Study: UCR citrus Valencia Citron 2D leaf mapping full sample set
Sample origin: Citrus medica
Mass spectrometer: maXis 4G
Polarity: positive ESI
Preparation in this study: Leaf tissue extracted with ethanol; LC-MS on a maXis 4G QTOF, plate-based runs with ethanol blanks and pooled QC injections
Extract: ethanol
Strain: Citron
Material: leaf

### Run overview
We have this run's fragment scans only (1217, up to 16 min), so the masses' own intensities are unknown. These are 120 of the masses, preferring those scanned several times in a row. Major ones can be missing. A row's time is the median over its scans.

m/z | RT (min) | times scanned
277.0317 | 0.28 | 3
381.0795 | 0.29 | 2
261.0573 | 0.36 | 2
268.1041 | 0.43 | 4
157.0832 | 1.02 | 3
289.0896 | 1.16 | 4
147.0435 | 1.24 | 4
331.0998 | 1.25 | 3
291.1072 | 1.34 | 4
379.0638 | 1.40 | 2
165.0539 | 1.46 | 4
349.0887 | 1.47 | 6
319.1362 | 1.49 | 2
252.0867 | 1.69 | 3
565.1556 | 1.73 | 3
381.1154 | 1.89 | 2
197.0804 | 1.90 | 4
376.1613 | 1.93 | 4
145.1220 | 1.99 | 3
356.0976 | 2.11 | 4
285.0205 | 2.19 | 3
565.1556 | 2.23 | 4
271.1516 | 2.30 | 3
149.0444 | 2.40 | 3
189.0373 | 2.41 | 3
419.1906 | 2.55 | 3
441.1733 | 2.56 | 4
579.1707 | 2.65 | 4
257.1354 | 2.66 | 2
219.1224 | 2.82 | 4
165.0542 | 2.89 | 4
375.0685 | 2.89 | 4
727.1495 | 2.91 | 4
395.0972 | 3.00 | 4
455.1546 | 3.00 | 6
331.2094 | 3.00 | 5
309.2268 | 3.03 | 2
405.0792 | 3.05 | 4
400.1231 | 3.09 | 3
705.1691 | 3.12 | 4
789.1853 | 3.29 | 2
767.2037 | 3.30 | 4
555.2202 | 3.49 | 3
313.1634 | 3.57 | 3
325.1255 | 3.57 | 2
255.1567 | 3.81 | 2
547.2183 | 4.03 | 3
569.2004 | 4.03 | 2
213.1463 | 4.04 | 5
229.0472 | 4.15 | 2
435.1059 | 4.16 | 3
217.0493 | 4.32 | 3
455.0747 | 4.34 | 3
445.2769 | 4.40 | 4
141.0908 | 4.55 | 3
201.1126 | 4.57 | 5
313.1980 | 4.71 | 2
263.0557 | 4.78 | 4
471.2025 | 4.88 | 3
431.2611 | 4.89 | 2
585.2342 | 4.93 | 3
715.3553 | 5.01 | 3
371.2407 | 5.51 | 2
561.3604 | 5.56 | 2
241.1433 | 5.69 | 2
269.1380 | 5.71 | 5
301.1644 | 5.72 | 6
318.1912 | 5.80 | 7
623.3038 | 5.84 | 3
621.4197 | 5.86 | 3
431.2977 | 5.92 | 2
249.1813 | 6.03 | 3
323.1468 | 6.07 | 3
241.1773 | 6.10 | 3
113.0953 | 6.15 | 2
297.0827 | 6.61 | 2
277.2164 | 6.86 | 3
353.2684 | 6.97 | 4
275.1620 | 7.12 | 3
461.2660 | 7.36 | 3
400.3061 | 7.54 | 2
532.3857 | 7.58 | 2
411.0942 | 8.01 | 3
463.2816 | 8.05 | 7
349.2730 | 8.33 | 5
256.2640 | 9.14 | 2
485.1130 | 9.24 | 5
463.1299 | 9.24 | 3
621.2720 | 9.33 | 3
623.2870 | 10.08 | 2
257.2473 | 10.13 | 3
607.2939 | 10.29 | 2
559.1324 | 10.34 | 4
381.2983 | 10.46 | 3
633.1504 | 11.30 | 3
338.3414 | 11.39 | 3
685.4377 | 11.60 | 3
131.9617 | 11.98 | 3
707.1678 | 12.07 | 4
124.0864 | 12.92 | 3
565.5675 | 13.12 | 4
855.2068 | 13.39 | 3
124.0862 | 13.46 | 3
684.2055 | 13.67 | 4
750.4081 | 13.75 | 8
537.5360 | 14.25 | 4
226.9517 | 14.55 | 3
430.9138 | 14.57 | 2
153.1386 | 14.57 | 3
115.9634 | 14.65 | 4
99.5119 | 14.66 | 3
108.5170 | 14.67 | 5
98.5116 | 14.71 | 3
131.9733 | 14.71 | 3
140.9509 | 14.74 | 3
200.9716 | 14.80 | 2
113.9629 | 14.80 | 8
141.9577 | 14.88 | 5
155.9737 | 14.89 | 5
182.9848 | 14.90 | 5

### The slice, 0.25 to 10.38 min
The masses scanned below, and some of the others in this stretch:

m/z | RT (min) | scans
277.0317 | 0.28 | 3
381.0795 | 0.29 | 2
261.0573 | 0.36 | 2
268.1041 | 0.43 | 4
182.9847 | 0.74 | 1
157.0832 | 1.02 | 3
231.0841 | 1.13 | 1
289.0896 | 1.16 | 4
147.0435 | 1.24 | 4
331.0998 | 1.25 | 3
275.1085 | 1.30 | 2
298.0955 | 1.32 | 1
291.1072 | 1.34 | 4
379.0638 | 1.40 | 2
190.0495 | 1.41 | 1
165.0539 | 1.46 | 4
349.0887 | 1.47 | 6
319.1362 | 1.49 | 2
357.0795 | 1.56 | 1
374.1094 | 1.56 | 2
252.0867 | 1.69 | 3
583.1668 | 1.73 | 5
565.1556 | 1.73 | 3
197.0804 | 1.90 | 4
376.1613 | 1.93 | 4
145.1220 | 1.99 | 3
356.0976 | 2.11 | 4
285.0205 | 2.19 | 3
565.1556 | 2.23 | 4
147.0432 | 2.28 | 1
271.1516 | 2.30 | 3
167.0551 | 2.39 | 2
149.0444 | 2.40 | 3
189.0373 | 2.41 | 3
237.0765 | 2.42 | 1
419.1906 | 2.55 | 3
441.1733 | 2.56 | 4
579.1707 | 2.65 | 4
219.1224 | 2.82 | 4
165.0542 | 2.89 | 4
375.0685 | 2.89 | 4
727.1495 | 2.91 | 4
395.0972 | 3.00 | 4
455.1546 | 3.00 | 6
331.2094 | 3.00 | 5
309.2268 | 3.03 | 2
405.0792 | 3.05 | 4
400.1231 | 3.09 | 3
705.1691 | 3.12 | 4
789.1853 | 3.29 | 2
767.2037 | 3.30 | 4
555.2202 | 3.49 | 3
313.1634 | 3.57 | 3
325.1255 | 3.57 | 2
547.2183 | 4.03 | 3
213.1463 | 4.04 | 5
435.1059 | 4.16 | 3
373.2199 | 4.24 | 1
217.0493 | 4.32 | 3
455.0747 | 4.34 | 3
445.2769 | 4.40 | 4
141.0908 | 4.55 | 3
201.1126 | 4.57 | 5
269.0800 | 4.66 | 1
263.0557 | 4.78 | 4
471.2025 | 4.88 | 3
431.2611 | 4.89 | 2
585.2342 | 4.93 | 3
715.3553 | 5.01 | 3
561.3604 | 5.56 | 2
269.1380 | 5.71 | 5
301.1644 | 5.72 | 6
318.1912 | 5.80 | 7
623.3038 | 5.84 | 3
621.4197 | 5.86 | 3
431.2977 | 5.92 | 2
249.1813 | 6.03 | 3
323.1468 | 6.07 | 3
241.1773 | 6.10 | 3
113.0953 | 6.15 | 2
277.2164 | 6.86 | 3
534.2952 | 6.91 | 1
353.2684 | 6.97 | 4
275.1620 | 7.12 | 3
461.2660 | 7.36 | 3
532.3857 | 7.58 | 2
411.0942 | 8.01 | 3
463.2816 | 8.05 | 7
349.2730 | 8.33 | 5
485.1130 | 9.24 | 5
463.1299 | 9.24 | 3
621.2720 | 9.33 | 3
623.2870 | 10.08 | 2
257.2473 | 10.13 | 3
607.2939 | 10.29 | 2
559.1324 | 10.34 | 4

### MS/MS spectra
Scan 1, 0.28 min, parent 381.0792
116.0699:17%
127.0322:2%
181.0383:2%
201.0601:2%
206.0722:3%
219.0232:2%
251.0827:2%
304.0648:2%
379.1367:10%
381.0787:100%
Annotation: Unknown.

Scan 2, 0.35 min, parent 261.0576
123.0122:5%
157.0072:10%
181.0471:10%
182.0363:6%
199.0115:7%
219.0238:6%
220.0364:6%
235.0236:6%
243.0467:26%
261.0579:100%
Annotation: Losses from the precursor: H2O to 243.0467.

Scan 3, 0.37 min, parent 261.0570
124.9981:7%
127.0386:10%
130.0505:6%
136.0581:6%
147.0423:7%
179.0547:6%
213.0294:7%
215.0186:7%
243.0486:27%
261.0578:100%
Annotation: Ion formula probably C8H14NaO8+. A better scan would help confirm this.

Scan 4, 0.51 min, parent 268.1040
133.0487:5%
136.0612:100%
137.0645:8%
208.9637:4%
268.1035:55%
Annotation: Likely Adenosine, Nc1ncnc2c1ncn2C1OC(CO)C(O)C1O (C10H13N5O4, [M+H]+). Estimated probability 0.76.
Annotated peaks: 133.0487 C5H9O4+ (piece *C1OC(CO)C(O)C1O) | 136.0612 C5H6N5+ protonated adenine | 268.1035 precursor
Structure candidates for C10H13N5O4 [M+H]+, most likely first: Adenosine, Nc1ncnc2c1ncn2C1OC(CO)C(O)C1O 76% | other 24%

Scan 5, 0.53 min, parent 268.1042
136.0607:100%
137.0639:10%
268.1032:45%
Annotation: C10H14N5O4+; most likely C10H13N5O4 as [M+H]+. No structure assigned. Estimated probability 0.87.
Structure candidates for C10H13N5O4 [M+H]+, most likely first: Adenosine, Nc1ncnc2c1ncn2C1OC(CO)C(O)C1O 24% | other 76%

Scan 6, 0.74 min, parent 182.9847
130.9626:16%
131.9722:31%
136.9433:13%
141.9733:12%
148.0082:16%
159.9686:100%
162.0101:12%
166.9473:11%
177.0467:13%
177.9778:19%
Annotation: Reads as inorganic or metal-containing ion. A better scan would help confirm this. Estimated probability 0.78.

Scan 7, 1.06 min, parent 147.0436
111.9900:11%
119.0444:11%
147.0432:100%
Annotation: Ion formula probably C9H7O2+. A better scan would help confirm this.

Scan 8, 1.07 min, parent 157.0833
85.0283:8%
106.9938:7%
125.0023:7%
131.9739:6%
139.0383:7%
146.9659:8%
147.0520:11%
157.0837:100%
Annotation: Ion formula probably C6H14NaO3+. The call may need more than this one scan.

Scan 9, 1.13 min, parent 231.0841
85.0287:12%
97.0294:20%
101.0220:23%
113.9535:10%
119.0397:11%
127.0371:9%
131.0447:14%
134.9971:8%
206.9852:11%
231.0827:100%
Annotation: Not annotated.

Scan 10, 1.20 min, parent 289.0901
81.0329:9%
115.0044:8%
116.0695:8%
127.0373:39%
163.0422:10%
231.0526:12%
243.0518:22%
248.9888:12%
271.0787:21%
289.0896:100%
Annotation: Losses from the precursor: H2O to 271.0787, C6H10O5 to 127.0373.

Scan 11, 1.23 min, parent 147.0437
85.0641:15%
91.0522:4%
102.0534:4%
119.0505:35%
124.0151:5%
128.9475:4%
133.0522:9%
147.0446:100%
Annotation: Ion formula C9H7O2+; adduct and structure open. A better scan would help confirm this.

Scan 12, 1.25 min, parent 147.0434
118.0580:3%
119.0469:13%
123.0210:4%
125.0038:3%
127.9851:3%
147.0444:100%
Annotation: Ion formula C9H7O2+; adduct and structure open. A better scan would help confirm this.

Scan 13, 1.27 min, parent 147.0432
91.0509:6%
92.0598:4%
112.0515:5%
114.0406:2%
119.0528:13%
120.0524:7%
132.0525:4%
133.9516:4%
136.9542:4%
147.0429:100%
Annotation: Ion formula probably C9H7O2+. A better scan would help confirm this.

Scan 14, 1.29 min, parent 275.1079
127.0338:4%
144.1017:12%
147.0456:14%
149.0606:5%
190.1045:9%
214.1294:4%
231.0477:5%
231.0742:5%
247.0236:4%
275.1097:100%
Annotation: Not annotated.

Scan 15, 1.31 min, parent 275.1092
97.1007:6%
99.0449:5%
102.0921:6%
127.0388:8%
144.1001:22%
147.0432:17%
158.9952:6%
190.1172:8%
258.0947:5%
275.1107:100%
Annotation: Unassigned.

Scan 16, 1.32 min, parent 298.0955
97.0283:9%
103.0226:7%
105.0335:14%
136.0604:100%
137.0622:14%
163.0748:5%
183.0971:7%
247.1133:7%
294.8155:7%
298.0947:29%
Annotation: Likely 5'-methylthioadenosine, CSCC1OC(n2cnc3c(N)ncnc32)C(O)C1O (C11H15N5O3S, [M+H]+). Estimated probability 0.76.
Annotated peaks: 97.0283 C5H5O2+ | 105.0335 C7H5O+ loss of C4H11N5O2S | 136.0604 C5H6N5+ protonated adenine | 298.0947 precursor
Structure candidates for C11H15N5O3S [M+H]+, most likely first: 5'-methylthioadenosine, CSCC1OC(n2cnc3c(N)ncnc32)C(O)C1O 76% | other 24%

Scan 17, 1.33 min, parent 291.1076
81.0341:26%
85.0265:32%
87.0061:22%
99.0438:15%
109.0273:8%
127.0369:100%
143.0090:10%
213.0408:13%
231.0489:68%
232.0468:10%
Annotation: Ion formula probably C12H19O8+. A better scan would help confirm this.

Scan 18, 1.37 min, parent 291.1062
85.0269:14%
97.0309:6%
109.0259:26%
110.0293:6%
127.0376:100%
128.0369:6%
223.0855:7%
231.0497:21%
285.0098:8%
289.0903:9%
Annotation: Ion formula probably C12H19O8+. A better scan would help confirm this. Estimated probability 0.78.
Annotated peaks: 85.0269 C4H5O2+ | 127.0376 C6H7O3+ loss of C6H12O5 | 231.0497 C9H11O7+ loss of C3H8O

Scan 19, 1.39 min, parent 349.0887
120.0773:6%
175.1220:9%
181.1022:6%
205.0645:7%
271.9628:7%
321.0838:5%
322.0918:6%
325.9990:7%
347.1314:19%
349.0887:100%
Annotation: Ion formula probably C15H18NaO8+. A better scan would help confirm this.

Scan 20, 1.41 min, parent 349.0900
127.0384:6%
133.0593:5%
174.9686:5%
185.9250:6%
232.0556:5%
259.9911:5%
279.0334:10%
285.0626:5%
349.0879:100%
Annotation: Ion formula probably C15H18NaO8+. A better scan would help confirm this.

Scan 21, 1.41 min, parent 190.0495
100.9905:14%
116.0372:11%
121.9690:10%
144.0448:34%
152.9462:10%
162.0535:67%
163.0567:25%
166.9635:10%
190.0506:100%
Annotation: Losses from the precursor: CO to 162.0535, CH2O2 to 144.0448.

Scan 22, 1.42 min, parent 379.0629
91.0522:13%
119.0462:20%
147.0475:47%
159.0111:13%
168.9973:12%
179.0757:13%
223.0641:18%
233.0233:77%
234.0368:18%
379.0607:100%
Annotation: Ion formula probably C15H16NaO10+. A better scan would help confirm this. Some main peaks are unassigned, so the spectrum may be mixed.

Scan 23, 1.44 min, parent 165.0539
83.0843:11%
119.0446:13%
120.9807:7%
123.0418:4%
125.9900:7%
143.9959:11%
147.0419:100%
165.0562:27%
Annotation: Ion formula C9H9O3+; adduct and structure open. A better scan would help confirm this.

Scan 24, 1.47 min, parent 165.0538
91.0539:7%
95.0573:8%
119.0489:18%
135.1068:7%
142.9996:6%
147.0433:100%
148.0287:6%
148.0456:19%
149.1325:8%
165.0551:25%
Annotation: Ion formula C9H9O3+; adduct and structure open. A better scan would help confirm this. Estimated probability 0.98.
Annotated peaks: 91.0539 C7H7+ loss of C2H2O3 | 119.0489 C8H7O+ loss of CH2O2 | 147.0433 C9H7O2+ loss of H2O | 165.0551 precursor

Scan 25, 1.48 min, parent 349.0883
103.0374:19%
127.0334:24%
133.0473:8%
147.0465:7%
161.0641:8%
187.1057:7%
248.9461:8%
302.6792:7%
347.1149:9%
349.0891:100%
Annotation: Ion formula probably C15H18NaO8+. A better scan would help confirm this.

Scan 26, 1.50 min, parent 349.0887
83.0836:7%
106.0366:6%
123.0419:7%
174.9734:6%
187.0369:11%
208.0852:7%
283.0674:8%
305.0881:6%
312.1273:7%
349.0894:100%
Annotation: Ion formula probably C15H18NaO8+. A better scan would help confirm this.

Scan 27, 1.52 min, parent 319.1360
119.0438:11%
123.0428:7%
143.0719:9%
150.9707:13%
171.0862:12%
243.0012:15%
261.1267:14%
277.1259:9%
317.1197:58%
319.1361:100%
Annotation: Losses from the precursor: C2H2O to 277.1259.

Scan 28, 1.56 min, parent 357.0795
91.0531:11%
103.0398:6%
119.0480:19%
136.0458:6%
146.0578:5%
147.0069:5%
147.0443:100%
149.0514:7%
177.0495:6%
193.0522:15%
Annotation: Likely Coumaroyl + C6H9O8, O=C(C=Cc1ccc(O)cc1)OC(C(=O)O)C(O)C(O)C(O)C(=O)O (C15H16O10, [M+H]+). A better scan would help confirm this. Estimated probability 0.74.
Annotated peaks: 91.0531 C7H7+ benzyl/tropylium | 103.0398 C4H7O3+ | 119.0480 C8H7O+ (piece *C=Cc1ccc(O)cc1) | 147.0443 C9H7O2+ coumaroyl acylium
Structure candidates for C15H16O10 [M+H]+, most likely first: Coumaroyl + C6H9O8, O=C(C=Cc1ccc(O)cc1)OC(C(=O)O)C(O)C(O)C(O)C(=O)O 74% | other 26%

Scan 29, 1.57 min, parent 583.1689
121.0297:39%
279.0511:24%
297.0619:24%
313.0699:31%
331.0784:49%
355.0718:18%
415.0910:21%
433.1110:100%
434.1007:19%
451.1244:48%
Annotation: C26H31O15+; most likely C26H30O15 as [M+H]+. No structure assigned. A better scan would help confirm this. Estimated probability 0.82.
Annotated peaks: 279.0511 C13H11O7+ | 297.0619 C13H13O8+ | 313.0699 C17H13O6+ | 331.0784 C17H15O7+ | 433.1110 C21H21O10+ loss of C5H10O5 | 451.1244 C21H23O11+ loss of C5H8O4

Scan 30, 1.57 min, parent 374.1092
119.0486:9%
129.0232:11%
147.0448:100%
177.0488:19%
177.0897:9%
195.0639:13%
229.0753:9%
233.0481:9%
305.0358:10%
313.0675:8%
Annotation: Ion formula probably C15H20NO10+. This ion alone may not settle the call. Estimated probability 0.63.
Annotated peaks: 119.0486 C8H7O+ | 147.0448 C9H7O2+ | 177.0897 C11H13O2+ loss of C4H7NO8 | 195.0639 C10H11O4+ loss of C5H9NO6

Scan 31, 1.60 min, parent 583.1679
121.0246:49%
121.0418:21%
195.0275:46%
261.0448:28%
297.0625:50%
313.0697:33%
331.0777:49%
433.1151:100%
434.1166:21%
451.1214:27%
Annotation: Ion formula probably C26H31O15+. Estimated probability 0.82.
Annotated peaks: 195.0275 C9H7O5+ | 261.0448 C6H13O11+ | 313.0697 C17H13O6+ | 331.0777 C17H15O7+ | 451.1214 C21H23O11+ loss of C5H8O4

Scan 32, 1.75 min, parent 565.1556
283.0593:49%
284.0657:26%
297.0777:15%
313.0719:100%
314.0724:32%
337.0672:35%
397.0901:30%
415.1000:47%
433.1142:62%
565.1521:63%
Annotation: Appears at about the same time as scan 29, and the two masses fit one molecule, C26H30O15, as [M+H]+ there and [M+H-H2O]+ here. So this ion is probably C26H29O14+.
Annotated peaks: 283.0593 C16H11O5+ | 313.0719 C17H13O6+ | 337.0672 C19H13O6+ | 397.0901 C21H17O8+ loss of C5H12O6 | 415.1000 C21H19O9+ loss of C5H10O5 | 433.1142 C21H21O10+ loss of C5H8O4 | 565.1521 precursor
Structure candidates for C26H28O14 [M+H]+, most likely first: Isovitexin 2''-O-arabinoside, O=c1cc(-c2ccc(O)cc2)oc2cc(O)c(C3OC(CO)C(O)C(O)C3OC3OCC(O)C(O)C3O)c(O)c12 10% | O=c1cc(-c2ccc(O)cc2)oc2c(C3OC(CO)C(O)C(O)C3OC3OCC(O)C(O)C3O)c(O)cc(O)c12 6% | O=c1cc(-c2ccc(O)cc2)oc2c(C3OC(CO)C(O)C(O)C3OC3OC(CO)C(O)C3O)c(O)cc(O)c12 4% | other 80%

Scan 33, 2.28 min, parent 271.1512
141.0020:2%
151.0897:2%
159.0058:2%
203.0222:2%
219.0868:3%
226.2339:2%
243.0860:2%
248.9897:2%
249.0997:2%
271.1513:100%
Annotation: Ion formula probably C12H24NaO5+. This ion alone may not settle the call.

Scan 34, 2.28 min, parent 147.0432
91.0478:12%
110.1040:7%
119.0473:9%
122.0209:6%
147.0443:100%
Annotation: Ion formula C9H7O2+; adduct and structure open. A better scan would help confirm this.

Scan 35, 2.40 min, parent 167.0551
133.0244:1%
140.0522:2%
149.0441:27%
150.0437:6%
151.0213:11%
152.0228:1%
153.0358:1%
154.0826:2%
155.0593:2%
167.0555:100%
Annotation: Ion formula probably C5H11O6+. A better scan would help confirm this. Estimated probability 0.88.
Annotated peaks: 149.0441 C5H9O5+ loss of H2O | 167.0555 precursor
Structure candidates for C5H10O6 [M+H]+, most likely first: Xylonic acid, O=C(O)C(O)C(O)C(O)CO 24% | methyl 2-hydroperoxy-3,4-dihydroxybutanoate, COC(=O)C(OO)C(O)CO 3% | other 73%

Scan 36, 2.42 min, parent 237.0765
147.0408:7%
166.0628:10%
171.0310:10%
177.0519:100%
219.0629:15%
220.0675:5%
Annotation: Ranked ion formulas (unconfirmed): C6H14N4O4P+, score 0.16.

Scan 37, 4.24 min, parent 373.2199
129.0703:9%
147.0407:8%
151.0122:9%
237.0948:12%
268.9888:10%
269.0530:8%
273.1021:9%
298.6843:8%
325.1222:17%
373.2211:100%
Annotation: Not annotated.

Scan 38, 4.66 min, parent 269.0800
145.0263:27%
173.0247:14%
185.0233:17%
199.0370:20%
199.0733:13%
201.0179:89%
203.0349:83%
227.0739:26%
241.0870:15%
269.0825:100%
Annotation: C16H13O4+; most likely C16H12O4 as [M+H]+. No structure assigned. Estimated probability 0.85. Likely class: Coumarins and derivatives.
Annotated peaks: 199.0370 C12H7O3+ loss of C4H6O | 199.0733 C13H11O2+ loss of C3H2O2 | 203.0349 C11H7O4+ loss of C5H6 | 241.0870 C15H13O3+ loss of CO | 269.0825 precursor
Structure candidates, most likely first: HY-N3480, C=C(C)C(O)COc1c2occc2cc2ccc(=O)oc12 as [M+H-H2O]+ 14% | Heraclenol, CC(C)(O)C(O)COc1c2occc2cc2ccc(=O)oc12 as [M+H-2H2O]+ 5% | Heraclenin, CC1(C)OC1COc1c2occc2cc2ccc(=O)oc12 as [M+H-H2O]+ 3% | other 78%

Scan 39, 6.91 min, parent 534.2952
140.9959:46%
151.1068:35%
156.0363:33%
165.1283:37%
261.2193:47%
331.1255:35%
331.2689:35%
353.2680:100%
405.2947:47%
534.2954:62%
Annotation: Not annotated.

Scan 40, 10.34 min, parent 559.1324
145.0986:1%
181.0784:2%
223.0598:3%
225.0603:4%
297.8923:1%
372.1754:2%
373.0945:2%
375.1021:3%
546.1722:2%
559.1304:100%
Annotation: Not annotated.

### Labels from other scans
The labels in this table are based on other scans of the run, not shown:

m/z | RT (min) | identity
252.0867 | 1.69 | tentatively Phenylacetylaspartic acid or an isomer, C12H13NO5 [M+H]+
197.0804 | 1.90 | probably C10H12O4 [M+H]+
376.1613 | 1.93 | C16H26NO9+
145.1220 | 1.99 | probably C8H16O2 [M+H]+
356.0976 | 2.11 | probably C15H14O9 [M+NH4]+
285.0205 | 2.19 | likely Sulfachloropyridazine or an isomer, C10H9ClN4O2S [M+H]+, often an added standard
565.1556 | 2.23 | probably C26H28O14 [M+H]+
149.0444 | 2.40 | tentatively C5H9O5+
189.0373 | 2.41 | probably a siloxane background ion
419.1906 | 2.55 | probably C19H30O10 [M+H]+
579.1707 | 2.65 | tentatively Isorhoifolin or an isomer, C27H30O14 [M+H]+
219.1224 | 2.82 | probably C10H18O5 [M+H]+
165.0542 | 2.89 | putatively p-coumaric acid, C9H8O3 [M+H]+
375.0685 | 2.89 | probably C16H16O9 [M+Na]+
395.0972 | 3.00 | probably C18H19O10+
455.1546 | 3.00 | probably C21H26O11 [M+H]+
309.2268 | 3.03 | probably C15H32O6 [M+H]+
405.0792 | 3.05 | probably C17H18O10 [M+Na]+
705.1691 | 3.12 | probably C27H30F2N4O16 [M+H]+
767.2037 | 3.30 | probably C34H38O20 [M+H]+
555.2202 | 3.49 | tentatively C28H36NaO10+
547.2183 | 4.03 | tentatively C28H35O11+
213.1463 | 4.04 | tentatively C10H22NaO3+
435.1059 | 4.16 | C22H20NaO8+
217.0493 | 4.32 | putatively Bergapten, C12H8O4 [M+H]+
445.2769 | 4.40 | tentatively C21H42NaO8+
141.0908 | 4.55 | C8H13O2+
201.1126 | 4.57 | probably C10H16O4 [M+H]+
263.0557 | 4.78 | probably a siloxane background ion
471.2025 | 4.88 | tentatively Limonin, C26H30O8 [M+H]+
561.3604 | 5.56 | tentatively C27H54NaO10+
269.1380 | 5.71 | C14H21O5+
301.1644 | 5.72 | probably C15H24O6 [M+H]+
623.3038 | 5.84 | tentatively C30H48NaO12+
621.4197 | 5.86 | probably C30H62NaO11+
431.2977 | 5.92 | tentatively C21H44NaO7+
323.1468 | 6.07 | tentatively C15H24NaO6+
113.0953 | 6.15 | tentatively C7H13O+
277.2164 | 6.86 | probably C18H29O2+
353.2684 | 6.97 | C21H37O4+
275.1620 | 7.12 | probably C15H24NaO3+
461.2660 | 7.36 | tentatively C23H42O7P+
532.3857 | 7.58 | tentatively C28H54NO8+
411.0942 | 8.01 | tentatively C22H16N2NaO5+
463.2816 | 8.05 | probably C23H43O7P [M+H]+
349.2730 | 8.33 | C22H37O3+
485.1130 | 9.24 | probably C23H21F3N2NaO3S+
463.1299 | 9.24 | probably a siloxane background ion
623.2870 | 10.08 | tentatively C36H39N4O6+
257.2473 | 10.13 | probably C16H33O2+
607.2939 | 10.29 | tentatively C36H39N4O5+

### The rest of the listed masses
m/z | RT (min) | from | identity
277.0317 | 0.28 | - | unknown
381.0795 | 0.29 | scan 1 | unknown
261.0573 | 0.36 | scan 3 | tentatively C8H14NaO8+
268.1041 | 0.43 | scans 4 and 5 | likely Adenosine, C10H13N5O4 [M+H]+
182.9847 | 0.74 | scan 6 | probably an inorganic or metal-containing ion
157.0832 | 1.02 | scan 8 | tentatively C6H14NaO3+
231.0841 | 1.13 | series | probably a PEG-type polymer or detergent, in a series 44.026 Da apart in neutral mass
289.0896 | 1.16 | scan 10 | unknown
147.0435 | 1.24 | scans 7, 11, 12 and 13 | tentatively C9H7O2+
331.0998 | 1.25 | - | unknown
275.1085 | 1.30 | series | probably a PEG-type polymer or detergent, in a series 44.026 Da apart in neutral mass
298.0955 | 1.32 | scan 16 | likely 5'-methylthioadenosine, C11H15N5O3S [M+H]+
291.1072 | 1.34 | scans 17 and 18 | tentatively C12H19O8+
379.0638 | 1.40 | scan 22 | tentatively C15H16NaO10+ (the spectrum may be mixed)
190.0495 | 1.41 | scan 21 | unknown
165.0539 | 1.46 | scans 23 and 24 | probably C9H9O3+
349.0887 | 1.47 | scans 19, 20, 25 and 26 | tentatively C15H18NaO8+
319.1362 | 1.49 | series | probably a PEG-type polymer or detergent, in a series 44.026 Da apart in neutral mass
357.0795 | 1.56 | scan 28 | likely Coumaroyl + C6H9O8, C15H16O10 [M+H]+
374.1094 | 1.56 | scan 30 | tentatively C15H20NO10+
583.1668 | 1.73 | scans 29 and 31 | probably C26H30O15 [M+H]+
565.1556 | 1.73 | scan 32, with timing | probably [M+H-H2O]+ of the molecule that gives 583.1668 (C26H30O15)
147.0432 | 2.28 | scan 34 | probably C9H7O2+
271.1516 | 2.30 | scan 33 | tentatively C12H24NaO5+
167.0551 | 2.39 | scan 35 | tentatively C5H11O6+
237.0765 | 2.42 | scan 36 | unknown
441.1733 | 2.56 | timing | probably [M+Na]+ of the molecule that gives 419.1906 (C19H30O10)
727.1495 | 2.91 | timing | probably [2M+Na]+ of the molecule that gives 375.0685 (C16H16O9)
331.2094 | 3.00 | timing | probably [M+Na]+ of the molecule that gives 309.2268 (C15H32O6)
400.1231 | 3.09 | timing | probably [M+NH4]+ of the molecule that gives 405.0792 (C17H18O10)
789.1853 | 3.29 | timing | probably [M+Na]+ of the molecule that gives 767.2037 (C34H38O20)
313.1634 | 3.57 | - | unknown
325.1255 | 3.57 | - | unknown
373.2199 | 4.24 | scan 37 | unknown
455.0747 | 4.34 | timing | probably [2M+Na]+ of the molecule that gives 217.0493 (putatively Bergapten)
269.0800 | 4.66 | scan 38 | probably C16H12O4 [M+H]+
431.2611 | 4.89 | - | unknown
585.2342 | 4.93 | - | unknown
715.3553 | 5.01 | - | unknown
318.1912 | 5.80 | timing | probably [M+NH4]+ of the molecule that gives 301.1644 (C15H24O6)
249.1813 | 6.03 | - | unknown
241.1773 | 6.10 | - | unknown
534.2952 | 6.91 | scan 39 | unknown
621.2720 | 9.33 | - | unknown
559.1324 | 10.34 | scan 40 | unknown

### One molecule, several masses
- At 1.73 min, 2 masses probably come from one molecule, C26H30O15: 583.1668 [M+H]+ and 565.1556 [M+H-H2O]+.
- At 2.55 min, 2 masses probably come from one molecule, C19H30O10: 419.1906 [M+H]+ and 441.1733 [M+Na]+.
- At 2.89 min, 2 masses probably come from one molecule, C16H16O9: 375.0685 [M+Na]+ and 727.1495 [2M+Na]+.
- At 3.03 min, 2 masses probably come from one molecule, C15H32O6: 309.2268 [M+H]+ and 331.2094 [M+Na]+.
- At 3.05 min, 2 masses probably come from one molecule, C17H18O10: 405.0792 [M+Na]+ and 400.1231 [M+NH4]+.
- At 3.30 min, 2 masses probably come from one molecule, C34H38O20: 767.2037 [M+H]+ and 789.1853 [M+Na]+.
- At 4.32 min, 2 masses probably come from one molecule, putatively Bergapten (C12H8O4): 217.0493 [M+H]+ and 455.0747 [2M+Na]+.
- At 5.72 min, 2 masses probably come from one molecule, C15H24O6: 301.1644 [M+H]+ and 318.1912 [M+NH4]+.